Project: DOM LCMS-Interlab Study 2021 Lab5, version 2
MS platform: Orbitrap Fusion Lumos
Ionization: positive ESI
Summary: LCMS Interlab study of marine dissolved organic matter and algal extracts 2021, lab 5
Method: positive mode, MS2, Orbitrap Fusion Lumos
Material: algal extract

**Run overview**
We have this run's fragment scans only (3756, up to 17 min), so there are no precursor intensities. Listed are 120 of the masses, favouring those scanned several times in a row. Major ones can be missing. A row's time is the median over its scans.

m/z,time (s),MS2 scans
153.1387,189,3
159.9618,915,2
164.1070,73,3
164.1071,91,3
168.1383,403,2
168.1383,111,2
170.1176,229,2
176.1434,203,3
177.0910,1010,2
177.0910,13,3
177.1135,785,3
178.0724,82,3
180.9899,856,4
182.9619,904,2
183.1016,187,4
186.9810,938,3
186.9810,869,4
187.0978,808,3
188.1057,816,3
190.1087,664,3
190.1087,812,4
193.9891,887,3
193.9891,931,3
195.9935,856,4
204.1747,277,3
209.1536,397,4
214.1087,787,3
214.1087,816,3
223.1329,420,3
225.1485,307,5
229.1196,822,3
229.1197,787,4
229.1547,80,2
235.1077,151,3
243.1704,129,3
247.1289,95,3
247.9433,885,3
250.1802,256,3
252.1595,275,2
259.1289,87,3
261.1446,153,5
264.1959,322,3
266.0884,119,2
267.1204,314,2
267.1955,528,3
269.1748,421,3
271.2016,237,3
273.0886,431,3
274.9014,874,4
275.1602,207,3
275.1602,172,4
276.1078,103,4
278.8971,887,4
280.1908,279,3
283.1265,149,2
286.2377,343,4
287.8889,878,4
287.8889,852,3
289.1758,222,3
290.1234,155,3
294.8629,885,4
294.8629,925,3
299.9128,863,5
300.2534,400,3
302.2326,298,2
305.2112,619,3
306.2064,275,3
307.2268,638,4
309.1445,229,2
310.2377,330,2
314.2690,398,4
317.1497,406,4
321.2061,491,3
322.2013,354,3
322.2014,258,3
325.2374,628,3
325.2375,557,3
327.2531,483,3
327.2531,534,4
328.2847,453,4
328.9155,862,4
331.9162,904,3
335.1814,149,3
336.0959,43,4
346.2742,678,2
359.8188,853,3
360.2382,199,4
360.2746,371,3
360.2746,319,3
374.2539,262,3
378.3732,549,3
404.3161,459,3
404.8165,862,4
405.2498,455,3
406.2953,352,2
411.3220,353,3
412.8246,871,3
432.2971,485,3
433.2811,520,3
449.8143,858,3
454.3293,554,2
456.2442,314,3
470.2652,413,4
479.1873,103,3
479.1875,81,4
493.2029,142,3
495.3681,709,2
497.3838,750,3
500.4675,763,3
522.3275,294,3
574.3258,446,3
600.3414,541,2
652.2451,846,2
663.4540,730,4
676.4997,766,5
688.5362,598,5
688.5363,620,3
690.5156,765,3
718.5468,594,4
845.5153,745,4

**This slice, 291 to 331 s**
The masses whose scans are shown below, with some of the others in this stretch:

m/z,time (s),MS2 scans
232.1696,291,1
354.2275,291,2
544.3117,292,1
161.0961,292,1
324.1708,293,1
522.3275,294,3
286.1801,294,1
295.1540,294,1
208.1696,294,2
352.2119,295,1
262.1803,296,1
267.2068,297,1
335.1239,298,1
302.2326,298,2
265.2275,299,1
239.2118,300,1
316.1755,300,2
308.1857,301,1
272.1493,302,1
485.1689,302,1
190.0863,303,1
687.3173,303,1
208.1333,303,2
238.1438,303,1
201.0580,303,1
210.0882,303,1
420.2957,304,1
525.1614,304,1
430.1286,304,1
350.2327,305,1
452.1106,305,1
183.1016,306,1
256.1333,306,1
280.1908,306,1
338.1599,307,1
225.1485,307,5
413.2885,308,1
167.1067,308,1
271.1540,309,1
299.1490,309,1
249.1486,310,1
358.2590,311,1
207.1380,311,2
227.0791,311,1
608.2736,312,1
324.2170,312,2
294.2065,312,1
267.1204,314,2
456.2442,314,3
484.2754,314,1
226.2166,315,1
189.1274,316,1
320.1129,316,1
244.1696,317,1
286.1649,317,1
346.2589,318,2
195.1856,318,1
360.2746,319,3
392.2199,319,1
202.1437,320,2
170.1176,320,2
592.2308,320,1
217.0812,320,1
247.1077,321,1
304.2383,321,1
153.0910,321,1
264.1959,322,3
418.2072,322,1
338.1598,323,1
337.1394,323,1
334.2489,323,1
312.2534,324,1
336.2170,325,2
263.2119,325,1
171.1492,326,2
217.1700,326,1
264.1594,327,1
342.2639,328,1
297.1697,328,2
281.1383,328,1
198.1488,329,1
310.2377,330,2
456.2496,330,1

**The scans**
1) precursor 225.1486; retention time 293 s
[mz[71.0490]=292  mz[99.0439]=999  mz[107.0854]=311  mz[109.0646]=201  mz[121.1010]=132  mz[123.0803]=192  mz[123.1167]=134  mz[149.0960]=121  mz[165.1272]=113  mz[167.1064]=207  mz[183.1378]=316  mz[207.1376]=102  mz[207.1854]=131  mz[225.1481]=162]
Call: The ion is C13H21O3+.
Assigned peaks: 225.1481 C13H21O3+ (precursor) | 207.1376 C13H19O2+ loss of H2O | 183.1378 C11H19O2+ loss of C2H2O | 167.1064 C10H15O2+ loss of C3H6O | 165.1272 C11H17O+ loss of C2H4O2 | 149.0960 C10H13O+ loss of C3H8O2 | 123.1167 C9H15+ loss of C4H6O3 | 123.0803 C8H11O+ loss of C5H10O2 | 121.1010 C9H13+ loss of C4H8O3 | 109.0646 C7H9O+ loss of C6H12O2 | 107.0854 C8H11+ loss of C5H10O3 | 99.0439 C5H7O2+ loss of C8H14O | 71.0490 C4H7O+ loss of C9H14O2

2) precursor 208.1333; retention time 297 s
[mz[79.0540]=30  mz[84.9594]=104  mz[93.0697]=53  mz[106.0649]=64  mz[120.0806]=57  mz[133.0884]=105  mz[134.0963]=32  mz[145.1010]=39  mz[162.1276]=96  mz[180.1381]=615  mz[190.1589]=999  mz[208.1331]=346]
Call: The ion is C12H18NO2+.

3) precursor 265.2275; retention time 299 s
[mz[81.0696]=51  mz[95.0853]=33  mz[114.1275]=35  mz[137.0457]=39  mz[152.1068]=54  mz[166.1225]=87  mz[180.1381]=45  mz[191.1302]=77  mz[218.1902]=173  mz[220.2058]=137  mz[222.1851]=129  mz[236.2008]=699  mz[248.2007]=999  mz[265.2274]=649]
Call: The ion is C16H29N2O+.
Assigned peaks: 265.2274 C16H29N2O+ (precursor) | 248.2007 C16H26NO+ loss of NH3 | 236.2008 C15H26NO+ loss of CH3N | 222.1851 C14H24NO+ loss of C2H5N | 220.2058 C15H26N+ loss of CH3NO | 218.1902 C15H24N+ loss of CH5NO | 180.1381 C11H18NO+ loss of C5H11N | 166.1225 C10H16NO+ loss of C6H13N | 152.1068 C9H14NO+ loss of C7H15N | 81.0696 C6H9+ loss of C10H20N2O

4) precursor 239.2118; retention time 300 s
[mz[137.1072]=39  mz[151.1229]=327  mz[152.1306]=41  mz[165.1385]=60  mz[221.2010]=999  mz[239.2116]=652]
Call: Likely formula C14H26N2O ([M+H]+, ion C14H27N2O+).
Assigned peaks: 239.2116 C14H27N2O+ (precursor) | 221.2010 C14H25N2+ loss of H2O | 165.1385 C10H17N2+ loss of C4H10O | 151.1229 C9H15N2+ loss of C5H12O

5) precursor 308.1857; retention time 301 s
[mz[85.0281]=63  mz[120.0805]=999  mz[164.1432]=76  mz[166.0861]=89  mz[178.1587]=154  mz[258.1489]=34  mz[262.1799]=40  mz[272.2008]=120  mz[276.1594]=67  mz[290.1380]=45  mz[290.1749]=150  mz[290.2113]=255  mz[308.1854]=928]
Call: Likely formula C17H25NO4 ([M+H]+, ion C17H26NO4+). Class: Carboxylic acids and derivatives.
Assigned peaks: 308.1854 C17H26NO4+ (precursor) | 290.1749 C17H24NO3+ loss of H2O | 276.1594 C16H22NO3+ loss of CH4O | 262.1799 C16H24NO2+ loss of CH2O2 | 178.1587 C12H20N+ loss of C5H6O4 | 166.0861 C9H12NO2+ loss of C8H14O2 | 164.1432 C11H18N+ loss of C6H8O4 | 120.0805 C8H10N+ loss of C9H16O4 | 85.0281 C4H5O2+

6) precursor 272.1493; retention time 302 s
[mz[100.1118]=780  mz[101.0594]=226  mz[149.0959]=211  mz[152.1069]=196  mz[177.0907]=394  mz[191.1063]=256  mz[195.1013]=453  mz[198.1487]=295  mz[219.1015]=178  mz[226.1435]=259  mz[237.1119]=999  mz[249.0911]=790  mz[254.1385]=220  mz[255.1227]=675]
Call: The ion is C13H22NO5+.
Assigned peaks: 255.1227 C13H19O5+ loss of NH3 | 254.1385 C13H20NO4+ loss of H2O | 237.1119 C13H17O4+ loss of H2O + NH3 | 226.1435 C12H20NO3+ loss of CH2O2 | 219.1015 C13H15O3+ loss of 2 H2O + NH3 | 198.1487 C11H20NO2+ loss of C2H2O3 | 195.1013 C11H15O3+ loss of C2H7NO2 | 191.1063 C12H15O2+ | 177.0907 C11H13O2+ | 152.1069 C9H14NO+ loss of C4H8O4 | 149.0959 C10H13O+ loss of C3H9NO4 | 101.0594 C5H9O2+ loss of C8H13NO3

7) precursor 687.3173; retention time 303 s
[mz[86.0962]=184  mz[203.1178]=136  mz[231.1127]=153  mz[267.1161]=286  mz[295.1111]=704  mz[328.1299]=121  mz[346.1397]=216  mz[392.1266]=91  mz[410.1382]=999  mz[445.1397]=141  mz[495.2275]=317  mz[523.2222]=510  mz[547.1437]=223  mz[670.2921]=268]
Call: Tentative formulas, best first: C41H43N4O6+, score 0.40. By mass alone: 86.0962 C5H12N+. Often a marker: 86.0962 (leucine or isoleucine immonium); isomers are possible.

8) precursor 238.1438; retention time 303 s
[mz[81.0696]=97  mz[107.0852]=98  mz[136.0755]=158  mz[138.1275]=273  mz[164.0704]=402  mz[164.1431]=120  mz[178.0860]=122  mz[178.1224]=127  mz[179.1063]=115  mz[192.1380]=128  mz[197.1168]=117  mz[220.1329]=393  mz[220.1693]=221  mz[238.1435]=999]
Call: The ion is C13H20NO3+.
Assigned peaks: 238.1435 C13H20NO3+ (precursor) | 220.1329 C13H18NO2+ loss of H2O | 197.1168 C11H17O3+ loss of C2H3N | 192.1380 C12H18NO+ loss of CH2O2 | 179.1063 C11H15O2+ loss of C2H5NO | 178.1224 C11H16NO+ loss of C2H4O2 | 178.0860 C10H12NO2+ loss of C3H8O | 164.1431 C11H18N+ loss of C2H2O3 | 164.0704 C9H10NO2+ loss of C4H10O | 138.1275 C9H16N+ loss of C4H4O3 | 136.0755 C8H10NO+ loss of C5H10O2 | 107.0852 C8H11+ loss of C5H9NO3 | 81.0696 C6H9+ loss of C7H11NO3

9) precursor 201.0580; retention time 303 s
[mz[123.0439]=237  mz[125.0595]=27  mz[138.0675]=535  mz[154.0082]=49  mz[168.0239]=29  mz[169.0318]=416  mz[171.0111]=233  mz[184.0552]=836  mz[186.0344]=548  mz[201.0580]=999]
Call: Likely formula C9H12O3S ([M+H]+, ion C9H13O3S+).
Chance of each structure for C9H12O3S [M+H]+: 0.06 1,4-dimethoxy-2-methylsulfinylbenzene, COc1ccc(OC)c(S(C)=O)c1 | 0.06 1,2-dimethoxy-4-methylsulfinylbenzene, COc1ccc(S(C)=O)cc1OC | 0.88 none of these
Assigned peaks: 201.0580 C9H13O3S+ (precursor) | 186.0344 C8H10O3S+• | 184.0552 C9H12O2S+• | 171.0111 C7H7O3S+ loss of C2H6 | 169.0318 C8H9O2S+ loss of CH4O | 138.0675 C8H10O2+• | 123.0439 C7H7O2+ loss of C2H6OS

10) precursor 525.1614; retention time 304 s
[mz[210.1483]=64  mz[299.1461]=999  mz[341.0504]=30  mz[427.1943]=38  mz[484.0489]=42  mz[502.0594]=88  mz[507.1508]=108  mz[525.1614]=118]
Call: Likely formula C19H34O13S ([M+Na]+, ion C19H34NaO13S+). Another ion of the same compound would help confirm this.
Assigned peaks: 525.1614 C19H34NaO13S+ (precursor) | 507.1508 C19H32NaO12S+ loss of H2O | 299.1461 C13H24NaO6+

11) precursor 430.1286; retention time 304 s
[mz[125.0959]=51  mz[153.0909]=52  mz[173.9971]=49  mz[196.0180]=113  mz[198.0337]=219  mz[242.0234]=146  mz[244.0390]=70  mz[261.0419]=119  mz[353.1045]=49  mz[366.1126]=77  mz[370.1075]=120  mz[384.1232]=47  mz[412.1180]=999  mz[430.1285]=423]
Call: Neutral losses: H2O to 412.1180, C2H4O2 to 370.1075. By mass alone: 153.0909 C9H13O2+, 125.0959 C8H13O+.

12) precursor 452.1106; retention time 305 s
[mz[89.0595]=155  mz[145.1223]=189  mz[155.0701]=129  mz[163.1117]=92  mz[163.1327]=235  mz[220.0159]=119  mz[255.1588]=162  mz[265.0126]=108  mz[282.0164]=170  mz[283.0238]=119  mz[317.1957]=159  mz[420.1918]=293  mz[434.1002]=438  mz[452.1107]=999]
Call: By mass alone: 163.1327 C8H19O3+, 163.1117 C11H15O+, 155.0701 C8H11O3+, 145.1223 C8H17O2+, 89.0595 C4H9O2+. Often a marker: 89.0595 (polyethylene glycol unit); isomers are possible.

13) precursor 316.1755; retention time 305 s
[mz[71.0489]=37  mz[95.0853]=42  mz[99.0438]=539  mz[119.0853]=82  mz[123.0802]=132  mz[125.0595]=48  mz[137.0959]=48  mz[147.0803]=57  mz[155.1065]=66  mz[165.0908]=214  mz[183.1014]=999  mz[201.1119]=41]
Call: The ion is C15H26NO6+.
Assigned peaks: 201.1119 C10H17O4+ loss of C5H9NO2 | 183.1014 C10H15O3+ loss of C5H11NO3 | 165.0908 C10H13O2+ loss of C5H13NO4 | 155.1065 C9H15O2+ loss of C6H11NO4 | 147.0803 C10H11O+ | 137.0959 C9H13O+ loss of C6H13NO5 | 125.0595 C7H9O2+ loss of C8H17NO4 | 123.0802 C8H11O+ loss of C7H15NO5 | 119.0853 C9H11+ loss of C6H15NO6 | 99.0438 C5H7O2+ | 95.0853 C7H11+

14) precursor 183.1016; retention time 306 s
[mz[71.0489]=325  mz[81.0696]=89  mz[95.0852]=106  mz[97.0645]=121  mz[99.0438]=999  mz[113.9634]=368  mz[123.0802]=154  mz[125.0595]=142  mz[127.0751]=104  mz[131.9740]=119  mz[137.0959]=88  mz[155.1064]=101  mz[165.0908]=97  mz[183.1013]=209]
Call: Likely formula C10H14O3 ([M+H]+, ion C10H15O3+).
Assigned peaks: 183.1013 C10H15O3+ (precursor) | 165.0908 C10H13O2+ loss of H2O | 155.1064 C9H15O2+ loss of CO | 137.0959 C9H13O+ loss of CH2O2 | 127.0751 C7H11O2+ loss of C3H4O | 125.0595 C7H9O2+ loss of C3H6O | 123.0802 C8H11O+ loss of C2H4O2 | 99.0438 C5H7O2+ loss of C5H8O | 97.0645 C6H9O+ loss of C4H6O2 | 95.0852 C7H11+ loss of C3H4O3 | 81.0696 C6H9+ loss of C4H6O3 | 71.0489 C4H7O+ loss of C6H8O2

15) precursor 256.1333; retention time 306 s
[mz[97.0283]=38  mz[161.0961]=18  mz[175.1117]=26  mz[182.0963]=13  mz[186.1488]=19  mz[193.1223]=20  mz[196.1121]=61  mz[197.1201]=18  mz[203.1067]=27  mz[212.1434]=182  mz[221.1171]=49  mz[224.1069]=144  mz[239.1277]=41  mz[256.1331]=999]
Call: The ion is C16H18NO2+.
Assigned peaks: 256.1331 C16H18NO2+ (precursor) | 224.1069 C15H14NO+ loss of CH4O | 212.1434 C15H18N+ loss of CO2 | 203.1067 C13H15O2+ loss of C3H3N | 196.1121 C14H14N+ loss of C2H4O2 | 182.0963 C13H12N+ loss of C3H6O2 | 175.1117 C12H15O+ loss of C4H3NO | 161.0961 C11H13O+ loss of C5H5NO | 97.0283 C5H5O2+ loss of C11H13N

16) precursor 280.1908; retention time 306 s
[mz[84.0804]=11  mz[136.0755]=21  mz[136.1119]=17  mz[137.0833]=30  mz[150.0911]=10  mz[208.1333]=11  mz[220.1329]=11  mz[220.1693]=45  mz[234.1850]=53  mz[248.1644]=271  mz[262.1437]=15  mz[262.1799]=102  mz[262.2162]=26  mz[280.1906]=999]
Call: The ion is C16H26NO3+.
Assigned peaks: 280.1906 C16H26NO3+ (precursor) | 262.1799 C16H24NO2+ loss of H2O | 248.1644 C15H22NO2+ loss of CH4O | 234.1850 C15H24NO+ loss of CH2O2 | 220.1693 C14H22NO+ loss of C2H4O2 | 137.0833 C8H11NO+• | 136.1119 C9H14N+ loss of C7H12O3 | 136.0755 C8H10NO+ loss of C8H16O2 | 84.0804 C5H10N+ loss of C11H16O3

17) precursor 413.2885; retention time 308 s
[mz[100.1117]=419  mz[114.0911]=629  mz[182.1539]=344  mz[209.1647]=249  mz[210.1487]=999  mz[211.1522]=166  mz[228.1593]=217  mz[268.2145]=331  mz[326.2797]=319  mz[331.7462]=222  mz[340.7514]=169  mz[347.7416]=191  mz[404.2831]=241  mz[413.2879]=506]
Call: By mass alone: 114.0911 C6H12NO+, 100.1117 C6H14N+.

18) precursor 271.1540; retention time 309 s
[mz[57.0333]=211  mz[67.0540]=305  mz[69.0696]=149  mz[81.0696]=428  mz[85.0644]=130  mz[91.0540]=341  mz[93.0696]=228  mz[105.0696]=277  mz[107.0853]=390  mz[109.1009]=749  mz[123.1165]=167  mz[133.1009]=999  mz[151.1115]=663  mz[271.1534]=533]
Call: The ion is C14H23O5+.
Assigned peaks: 271.1534 C14H23O5+ (precursor) | 151.1115 C10H15O+ loss of C4H8O4 | 133.1009 C10H13+ loss of C4H10O5 | 123.1165 C9H15+ loss of C5H8O5 | 109.1009 C8H13+ loss of C6H10O5 | 107.0853 C8H11+ loss of C6H12O5 | 105.0696 C8H9+ loss of C6H14O5 | 93.0696 C7H9+ loss of C7H14O5 | 91.0540 C7H7+ loss of C7H16O5 | 85.0644 C5H9O+ loss of C9H14O4 | 81.0696 C6H9+ loss of C8H14O5 | 69.0696 C5H9+ | 67.0540 C5H7+ | 57.0333 C3H5O+

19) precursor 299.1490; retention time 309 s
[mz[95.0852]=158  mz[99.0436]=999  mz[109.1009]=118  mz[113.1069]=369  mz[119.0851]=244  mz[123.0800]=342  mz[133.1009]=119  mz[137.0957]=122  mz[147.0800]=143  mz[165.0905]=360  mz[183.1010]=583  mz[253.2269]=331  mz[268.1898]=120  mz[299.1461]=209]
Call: Likely formula C15H22O6 ([M+H]+, ion C15H23O6+).
Assigned peaks: 299.1461 C15H23O6+ (precursor) | 183.1010 C10H15O3+ loss of C5H8O3 | 165.0905 C10H13O2+ loss of C5H10O4 | 147.0800 C10H11O+ loss of C5H12O5 | 137.0957 C9H13O+ loss of C6H10O5 | 133.1009 C10H13+ loss of C5H10O6 | 123.0800 C8H11O+ loss of C7H12O5 | 119.0851 C9H11+ loss of C6H12O6 | 109.1009 C8H13+ loss of C7H10O6 | 99.0436 C5H7O2+ | 95.0852 C7H11+

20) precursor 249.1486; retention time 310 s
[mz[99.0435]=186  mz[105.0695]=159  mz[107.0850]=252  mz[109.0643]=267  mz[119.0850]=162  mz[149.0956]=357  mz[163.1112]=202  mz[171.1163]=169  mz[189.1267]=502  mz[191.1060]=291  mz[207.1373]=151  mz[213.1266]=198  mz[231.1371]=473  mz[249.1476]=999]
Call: The ion is C15H21O3+.
Assigned peaks: 249.1476 C15H21O3+ (precursor) | 231.1371 C15H19O2+ loss of H2O | 213.1266 C15H17O+ loss of 2 H2O | 207.1373 C13H19O2+ loss of C2H2O | 191.1060 C12H15O2+ loss of C3H6O | 189.1267 C13H17O+ loss of C2H4O2 | 171.1163 C13H15+ loss of C2H6O3 | 163.1112 C11H15O+ loss of C4H6O2 | 149.0956 C10H13O+ loss of C5H8O2 | 119.0850 C9H11+ loss of C6H10O3 | 109.0643 C7H9O+ loss of C8H12O2 | 107.0850 C8H11+ loss of C7H10O3 | 105.0695 C8H9+ loss of C7H12O3 | 99.0435 C5H7O2+ loss of C10H14O

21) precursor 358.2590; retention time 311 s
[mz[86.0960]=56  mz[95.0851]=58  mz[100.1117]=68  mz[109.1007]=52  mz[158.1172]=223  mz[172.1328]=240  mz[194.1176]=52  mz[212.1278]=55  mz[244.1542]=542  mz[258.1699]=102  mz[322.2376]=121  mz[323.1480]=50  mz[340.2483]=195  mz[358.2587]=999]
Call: The ion is C19H36NO5+.
Assigned peaks: 358.2587 C19H36NO5+ (precursor) | 340.2483 C19H34NO4+ loss of H2O | 322.2376 C19H32NO3+ loss of 2 H2O | 258.1699 C13H24NO4+ loss of C6H12O | 244.1542 C12H22NO4+ loss of C7H14O | 212.1278 C11H18NO3+ loss of C8H18O2 | 194.1176 C11H16NO2+ | 172.1328 C9H18NO2+ loss of C10H18O3 | 158.1172 C8H16NO2+ | 109.1007 C8H13+ | 100.1117 C6H14N+ | 95.0851 C7H11+ | 86.0960 C5H12N+

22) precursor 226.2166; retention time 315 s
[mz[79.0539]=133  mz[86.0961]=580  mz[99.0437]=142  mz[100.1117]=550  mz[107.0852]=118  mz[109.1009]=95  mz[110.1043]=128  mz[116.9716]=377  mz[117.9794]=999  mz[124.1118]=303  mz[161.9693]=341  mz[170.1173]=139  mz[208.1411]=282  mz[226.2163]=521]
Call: Best ion formula, uncertain: C14H28NO+. This spectrum alone may not be enough to confirm it.

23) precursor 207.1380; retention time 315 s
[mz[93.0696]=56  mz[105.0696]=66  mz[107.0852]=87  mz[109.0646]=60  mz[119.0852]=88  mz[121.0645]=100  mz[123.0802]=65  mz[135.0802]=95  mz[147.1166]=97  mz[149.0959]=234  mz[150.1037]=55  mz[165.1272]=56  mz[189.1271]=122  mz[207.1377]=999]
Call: The ion is C13H19O2+.
Assigned peaks: 207.1377 C13H19O2+ (precursor) | 189.1271 C13H17O+ loss of H2O | 165.1272 C11H17O+ loss of C2H2O | 150.1037 C10H14O+• | 149.0959 C10H13O+ loss of C3H6O | 147.1166 C11H15+ loss of C2H4O2 | 135.0802 C9H11O+ loss of C4H8O | 123.0802 C8H11O+ loss of C5H8O | 121.0645 C8H9O+ loss of C5H10O | 119.0852 C9H11+ loss of C4H8O2 | 109.0646 C7H9O+ loss of C6H10O | 107.0852 C8H11+ loss of C5H8O2 | 105.0696 C8H9+ loss of C5H10O2 | 93.0696 C7H9+ loss of C6H10O2

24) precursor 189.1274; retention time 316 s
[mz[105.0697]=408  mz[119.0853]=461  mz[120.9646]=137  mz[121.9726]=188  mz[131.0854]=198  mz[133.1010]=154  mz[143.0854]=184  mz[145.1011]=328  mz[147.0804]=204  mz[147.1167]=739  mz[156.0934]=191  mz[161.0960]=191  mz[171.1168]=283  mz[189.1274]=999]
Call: The ion is C13H17O+.
Assigned peaks: 189.1274 C13H17O+ (precursor) | 171.1168 C13H15+ loss of H2O | 161.0960 C11H13O+ loss of C2H4 | 156.0934 C12H12+• | 147.1167 C11H15+ loss of C2H2O | 147.0804 C10H11O+ loss of C3H6 | 145.1011 C11H13+ loss of C2H4O | 143.0854 C11H11+ loss of C2H6O | 133.1010 C10H13+ loss of C3H4O | 131.0854 C10H11+ loss of C3H6O | 119.0853 C9H11+ loss of C4H6O | 105.0697 C8H9+ loss of C5H8O

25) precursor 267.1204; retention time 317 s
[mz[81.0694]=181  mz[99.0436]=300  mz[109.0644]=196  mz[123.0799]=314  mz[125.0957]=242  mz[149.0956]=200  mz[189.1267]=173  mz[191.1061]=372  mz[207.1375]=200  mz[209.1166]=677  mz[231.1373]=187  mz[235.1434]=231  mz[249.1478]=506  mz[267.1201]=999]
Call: Likely formula C12H20O5 ([M+Na]+, ion C12H20NaO5+).
Assigned peaks: 267.1201 C12H20NaO5+ (precursor) | 209.1166 C12H17O3+ | 191.1061 C12H15O2+ | 149.0956 C10H13O+ | 125.0957 C8H13O+ loss of C4H7NaO4 | 123.0799 C8H11O+ loss of C4H9NaO4 | 109.0644 C7H9O+ loss of C5H11NaO4 | 99.0436 C5H7O2+ loss of C7H13NaO3 | 81.0694 C6H9+ loss of C6H11NaO5

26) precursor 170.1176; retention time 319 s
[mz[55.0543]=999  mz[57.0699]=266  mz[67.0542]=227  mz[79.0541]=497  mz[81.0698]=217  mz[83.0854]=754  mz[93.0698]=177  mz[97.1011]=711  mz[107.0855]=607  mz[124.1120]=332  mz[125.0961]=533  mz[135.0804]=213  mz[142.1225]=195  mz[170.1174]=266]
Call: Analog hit: Azelaic acid | O=C(O)CCCCCCCC(=O)O | [M+H-H2O]+ | delta -0.9840 | +HN -O. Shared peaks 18, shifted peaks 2. That gives C9H16NO2+. Probably O replaced by NH (such as acid to amide); the site is not known. The formula is firmer than the structure.
Assigned peaks: 170.1174 C9H16NO2+ (precursor) | 135.0804 C9H11O+ loss of H2O + NH3 | 125.0961 C8H13O+ loss of CH3NO | 124.1120 C8H14N+ loss of CH2O2 | 107.0855 C8H11+ loss of CH5NO2 | 97.1011 C7H13+ loss of C2H3NO2 | 93.0698 C7H9+ loss of C2H7NO2 | 83.0854 C6H11+ loss of C3H5NO2 | 81.0698 C6H9+ loss of C3H7NO2 | 79.0541 C6H7+ loss of C3H9NO2 | 67.0542 C5H7+ loss of C4H9NO2 | 55.0543 C4H7+ loss of C5H9NO2

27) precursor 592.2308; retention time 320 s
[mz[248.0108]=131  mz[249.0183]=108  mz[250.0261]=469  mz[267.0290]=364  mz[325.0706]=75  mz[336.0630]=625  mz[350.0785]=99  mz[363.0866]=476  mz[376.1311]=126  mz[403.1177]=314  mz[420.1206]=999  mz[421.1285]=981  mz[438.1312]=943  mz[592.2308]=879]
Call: Tentative formulas, best first: C29H39NO10P+, score 0.67; C34H35NNaO7+, score 0.24. Top candidate: [M+H]+ of C29H38NO10P. Under C29H39NO10P+: fragments: 438.1312 C20H25NO8P+, 420.1206 C20H23NO7P+, 350.0785 C16H17NO6P+, 336.0630 C15H15NO6P+, 325.0706 C18H13O6+, 250.0261 C11H9NO4P+, 248.0108 C11H7NO4P+.

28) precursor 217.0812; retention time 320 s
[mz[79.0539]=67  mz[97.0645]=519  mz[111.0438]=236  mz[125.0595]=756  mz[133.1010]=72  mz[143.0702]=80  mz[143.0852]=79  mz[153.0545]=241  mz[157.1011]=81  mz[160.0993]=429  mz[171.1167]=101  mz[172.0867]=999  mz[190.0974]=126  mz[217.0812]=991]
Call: By mass alone: 157.1011 C12H13+, 143.0702 C7H11O3+, 111.0438 C6H7O2+.

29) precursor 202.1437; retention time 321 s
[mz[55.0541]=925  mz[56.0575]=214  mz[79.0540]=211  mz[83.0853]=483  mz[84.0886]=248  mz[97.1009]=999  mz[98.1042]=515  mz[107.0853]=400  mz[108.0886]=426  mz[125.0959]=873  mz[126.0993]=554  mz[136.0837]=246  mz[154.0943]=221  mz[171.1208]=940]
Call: The ion is C10H20NO3+.
Assigned peaks: 125.0959 C8H13O+ loss of C2H7NO2 | 107.0853 C8H11+ | 97.1009 C7H13+ loss of C3H7NO3 | 83.0853 C6H11+ loss of C4H9NO3 | 79.0540 C6H7+ | 55.0541 C4H7+ loss of C6H13NO3

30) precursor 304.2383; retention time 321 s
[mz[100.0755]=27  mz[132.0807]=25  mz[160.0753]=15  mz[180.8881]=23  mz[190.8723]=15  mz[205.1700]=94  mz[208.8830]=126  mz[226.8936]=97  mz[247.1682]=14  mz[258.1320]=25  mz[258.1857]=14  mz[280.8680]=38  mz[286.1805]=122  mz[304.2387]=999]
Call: Best ion formula, uncertain: C18H30N3O+. Another ion of the same compound would help confirm this.

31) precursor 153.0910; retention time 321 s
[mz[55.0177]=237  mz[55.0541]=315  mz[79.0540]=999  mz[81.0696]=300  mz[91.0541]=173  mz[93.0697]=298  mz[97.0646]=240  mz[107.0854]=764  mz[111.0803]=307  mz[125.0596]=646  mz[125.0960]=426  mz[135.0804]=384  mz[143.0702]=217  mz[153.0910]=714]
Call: The ion is C9H13O2+. May be an in-source fragment.
Assigned peaks: 153.0910 C9H13O2+ (precursor) | 135.0804 C9H11O+ loss of H2O | 125.0960 C8H13O+ loss of CO | 125.0596 C7H9O2+ loss of C2H4 | 111.0803 C7H11O+ loss of C2H2O | 107.0854 C8H11+ loss of CH2O2 | 97.0646 C6H9O+ loss of C3H4O | 93.0697 C7H9+ loss of C2H4O2 | 91.0541 C7H7+ loss of C2H6O2 | 81.0696 C6H9+ loss of C3H4O2 | 79.0540 C6H7+ loss of C3H6O2 | 55.0541 C4H7+ loss of C5H6O2 | 55.0177 C3H3O+ loss of C6H10O

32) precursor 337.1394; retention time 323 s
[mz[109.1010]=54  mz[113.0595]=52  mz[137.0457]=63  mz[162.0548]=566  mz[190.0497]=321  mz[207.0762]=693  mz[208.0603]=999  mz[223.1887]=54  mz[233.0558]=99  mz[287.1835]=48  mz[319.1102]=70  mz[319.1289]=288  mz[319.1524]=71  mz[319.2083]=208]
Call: The ion is C16H21N2O6+.
Assigned peaks: 319.1289 C16H19N2O5+ loss of H2O | 233.0558 C11H9N2O4+ loss of C5H12O2 | 208.0603 C10H10NO4+ loss of C6H11NO2 | 207.0762 C10H11N2O3+ loss of C6H10O3 | 190.0497 C10H8NO3+ loss of C6H13NO3 | 162.0548 C9H8NO2+ loss of C7H13NO4 | 113.0595 C6H9O2+ | 109.1010 C8H13+

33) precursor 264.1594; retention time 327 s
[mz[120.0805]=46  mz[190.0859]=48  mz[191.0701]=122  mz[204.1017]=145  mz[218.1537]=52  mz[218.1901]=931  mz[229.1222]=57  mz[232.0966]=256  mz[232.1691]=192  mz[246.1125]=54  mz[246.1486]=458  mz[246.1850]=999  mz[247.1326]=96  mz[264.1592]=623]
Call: Likely formula C15H21NO3 ([M+H]+, ion C15H22NO3+).

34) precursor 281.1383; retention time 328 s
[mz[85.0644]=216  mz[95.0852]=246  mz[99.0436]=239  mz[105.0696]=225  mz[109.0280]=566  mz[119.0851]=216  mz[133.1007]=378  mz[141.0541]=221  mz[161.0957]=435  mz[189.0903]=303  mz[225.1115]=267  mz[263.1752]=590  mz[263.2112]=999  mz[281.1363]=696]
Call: The ion is C15H21O5+.
Assigned peaks: 281.1363 C15H21O5+ (precursor) | 225.1115 C12H17O4+ loss of C3H4O | 189.0903 C12H13O2+ loss of C3H8O3 | 161.0957 C11H13O+ loss of C4H8O4 | 141.0541 C7H9O3+ loss of C8H12O2 | 133.1007 C10H13+ loss of C5H8O5 | 119.0851 C9H11+ loss of C6H10O5 | 109.0280 C6H5O2+ loss of C9H16O3 | 105.0696 C8H9+ loss of C7H12O5 | 99.0436 C5H7O2+ loss of C10H14O3 | 95.0852 C7H11+ loss of C8H10O5 | 85.0644 C5H9O+ loss of C10H12O4

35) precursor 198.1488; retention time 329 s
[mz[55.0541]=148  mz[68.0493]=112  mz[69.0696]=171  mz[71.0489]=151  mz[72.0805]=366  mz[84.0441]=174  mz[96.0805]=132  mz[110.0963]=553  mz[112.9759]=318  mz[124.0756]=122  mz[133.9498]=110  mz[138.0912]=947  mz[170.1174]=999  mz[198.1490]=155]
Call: The ion is C11H20NO2+.
Assigned peaks: 198.1490 C11H20NO2+ (precursor) | 170.1174 C9H16NO2+ loss of C2H4 | 138.0912 C8H12NO+ loss of C3H8O | 124.0756 C7H10NO+ loss of C4H10O | 110.0963 C7H12N+ loss of C4H8O2 | 96.0805 C6H10N+ loss of C5H10O2 | 84.0441 C4H6NO+ loss of C7H14O | 72.0805 C4H10N+ loss of C7H10O2 | 71.0489 C4H7O+ loss of C7H13NO | 69.0696 C5H9+ loss of C6H11NO2 | 68.0493 C4H6N+ loss of C7H14O2 | 55.0541 C4H7+ loss of C7H13NO2

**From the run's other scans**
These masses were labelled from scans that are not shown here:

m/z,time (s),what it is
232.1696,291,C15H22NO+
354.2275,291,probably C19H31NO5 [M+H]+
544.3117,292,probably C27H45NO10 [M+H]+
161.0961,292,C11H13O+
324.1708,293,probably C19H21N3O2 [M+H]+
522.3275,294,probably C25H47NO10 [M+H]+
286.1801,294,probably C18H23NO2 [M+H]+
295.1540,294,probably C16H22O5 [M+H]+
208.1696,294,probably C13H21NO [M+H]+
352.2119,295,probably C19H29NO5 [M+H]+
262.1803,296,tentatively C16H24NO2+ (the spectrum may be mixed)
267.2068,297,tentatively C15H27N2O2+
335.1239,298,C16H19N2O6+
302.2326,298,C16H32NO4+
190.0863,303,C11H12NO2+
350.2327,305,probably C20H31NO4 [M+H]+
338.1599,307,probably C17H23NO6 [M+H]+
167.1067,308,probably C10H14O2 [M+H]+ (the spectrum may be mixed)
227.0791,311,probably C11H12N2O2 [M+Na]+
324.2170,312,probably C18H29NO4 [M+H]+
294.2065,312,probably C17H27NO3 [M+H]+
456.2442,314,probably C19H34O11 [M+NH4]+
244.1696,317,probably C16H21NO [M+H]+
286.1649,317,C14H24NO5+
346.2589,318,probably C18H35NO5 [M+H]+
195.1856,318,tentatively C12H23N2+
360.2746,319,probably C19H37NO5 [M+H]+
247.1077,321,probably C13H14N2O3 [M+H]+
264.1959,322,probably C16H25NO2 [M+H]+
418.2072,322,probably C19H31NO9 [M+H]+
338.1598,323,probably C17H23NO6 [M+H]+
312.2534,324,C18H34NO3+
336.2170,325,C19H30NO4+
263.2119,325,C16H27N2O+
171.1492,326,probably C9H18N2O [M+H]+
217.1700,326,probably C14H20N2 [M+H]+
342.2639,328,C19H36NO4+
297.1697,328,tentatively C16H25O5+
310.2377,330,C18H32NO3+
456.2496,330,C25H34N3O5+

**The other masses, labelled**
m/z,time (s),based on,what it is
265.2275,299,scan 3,C16H29N2O+
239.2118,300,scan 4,probably C14H26N2O [M+H]+
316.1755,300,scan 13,C15H26NO6+
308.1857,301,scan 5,probably C17H25NO4 [M+H]+
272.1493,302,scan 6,C13H22NO5+
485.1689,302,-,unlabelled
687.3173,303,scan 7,unlabelled
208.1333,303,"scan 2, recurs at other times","probably C12H18NO2+ (perhaps background, or a peak's tail)"
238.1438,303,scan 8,C13H20NO3+
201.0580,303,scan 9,probably C9H12O3S [M+H]+
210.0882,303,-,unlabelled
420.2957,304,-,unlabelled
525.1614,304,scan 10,probably C19H34O13S [M+Na]+
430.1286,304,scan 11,unlabelled
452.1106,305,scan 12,unlabelled
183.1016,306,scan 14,probably C10H14O3 [M+H]+
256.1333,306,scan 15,C16H18NO2+
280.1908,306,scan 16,C16H26NO3+
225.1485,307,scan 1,C13H21O3+
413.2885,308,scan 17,unlabelled
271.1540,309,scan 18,C14H23O5+
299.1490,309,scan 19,probably C15H22O6 [M+H]+
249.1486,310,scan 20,C15H21O3+
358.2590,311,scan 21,C19H36NO5+
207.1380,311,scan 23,C13H19O2+
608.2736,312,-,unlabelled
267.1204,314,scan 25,probably C12H20O5 [M+Na]+
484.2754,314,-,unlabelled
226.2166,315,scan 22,tentatively C14H28NO+
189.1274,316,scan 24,C13H17O+
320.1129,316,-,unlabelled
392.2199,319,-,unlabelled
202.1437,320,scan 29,C10H20NO3+
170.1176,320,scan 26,C9H16NO2+
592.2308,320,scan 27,unlabelled
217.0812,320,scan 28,unlabelled
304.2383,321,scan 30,tentatively C18H30N3O+
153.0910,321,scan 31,C9H13O2+
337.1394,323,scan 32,C16H21N2O6+
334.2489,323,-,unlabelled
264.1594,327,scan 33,probably C15H21NO3 [M+H]+
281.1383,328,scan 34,C15H21O5+
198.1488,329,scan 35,C11H20NO2+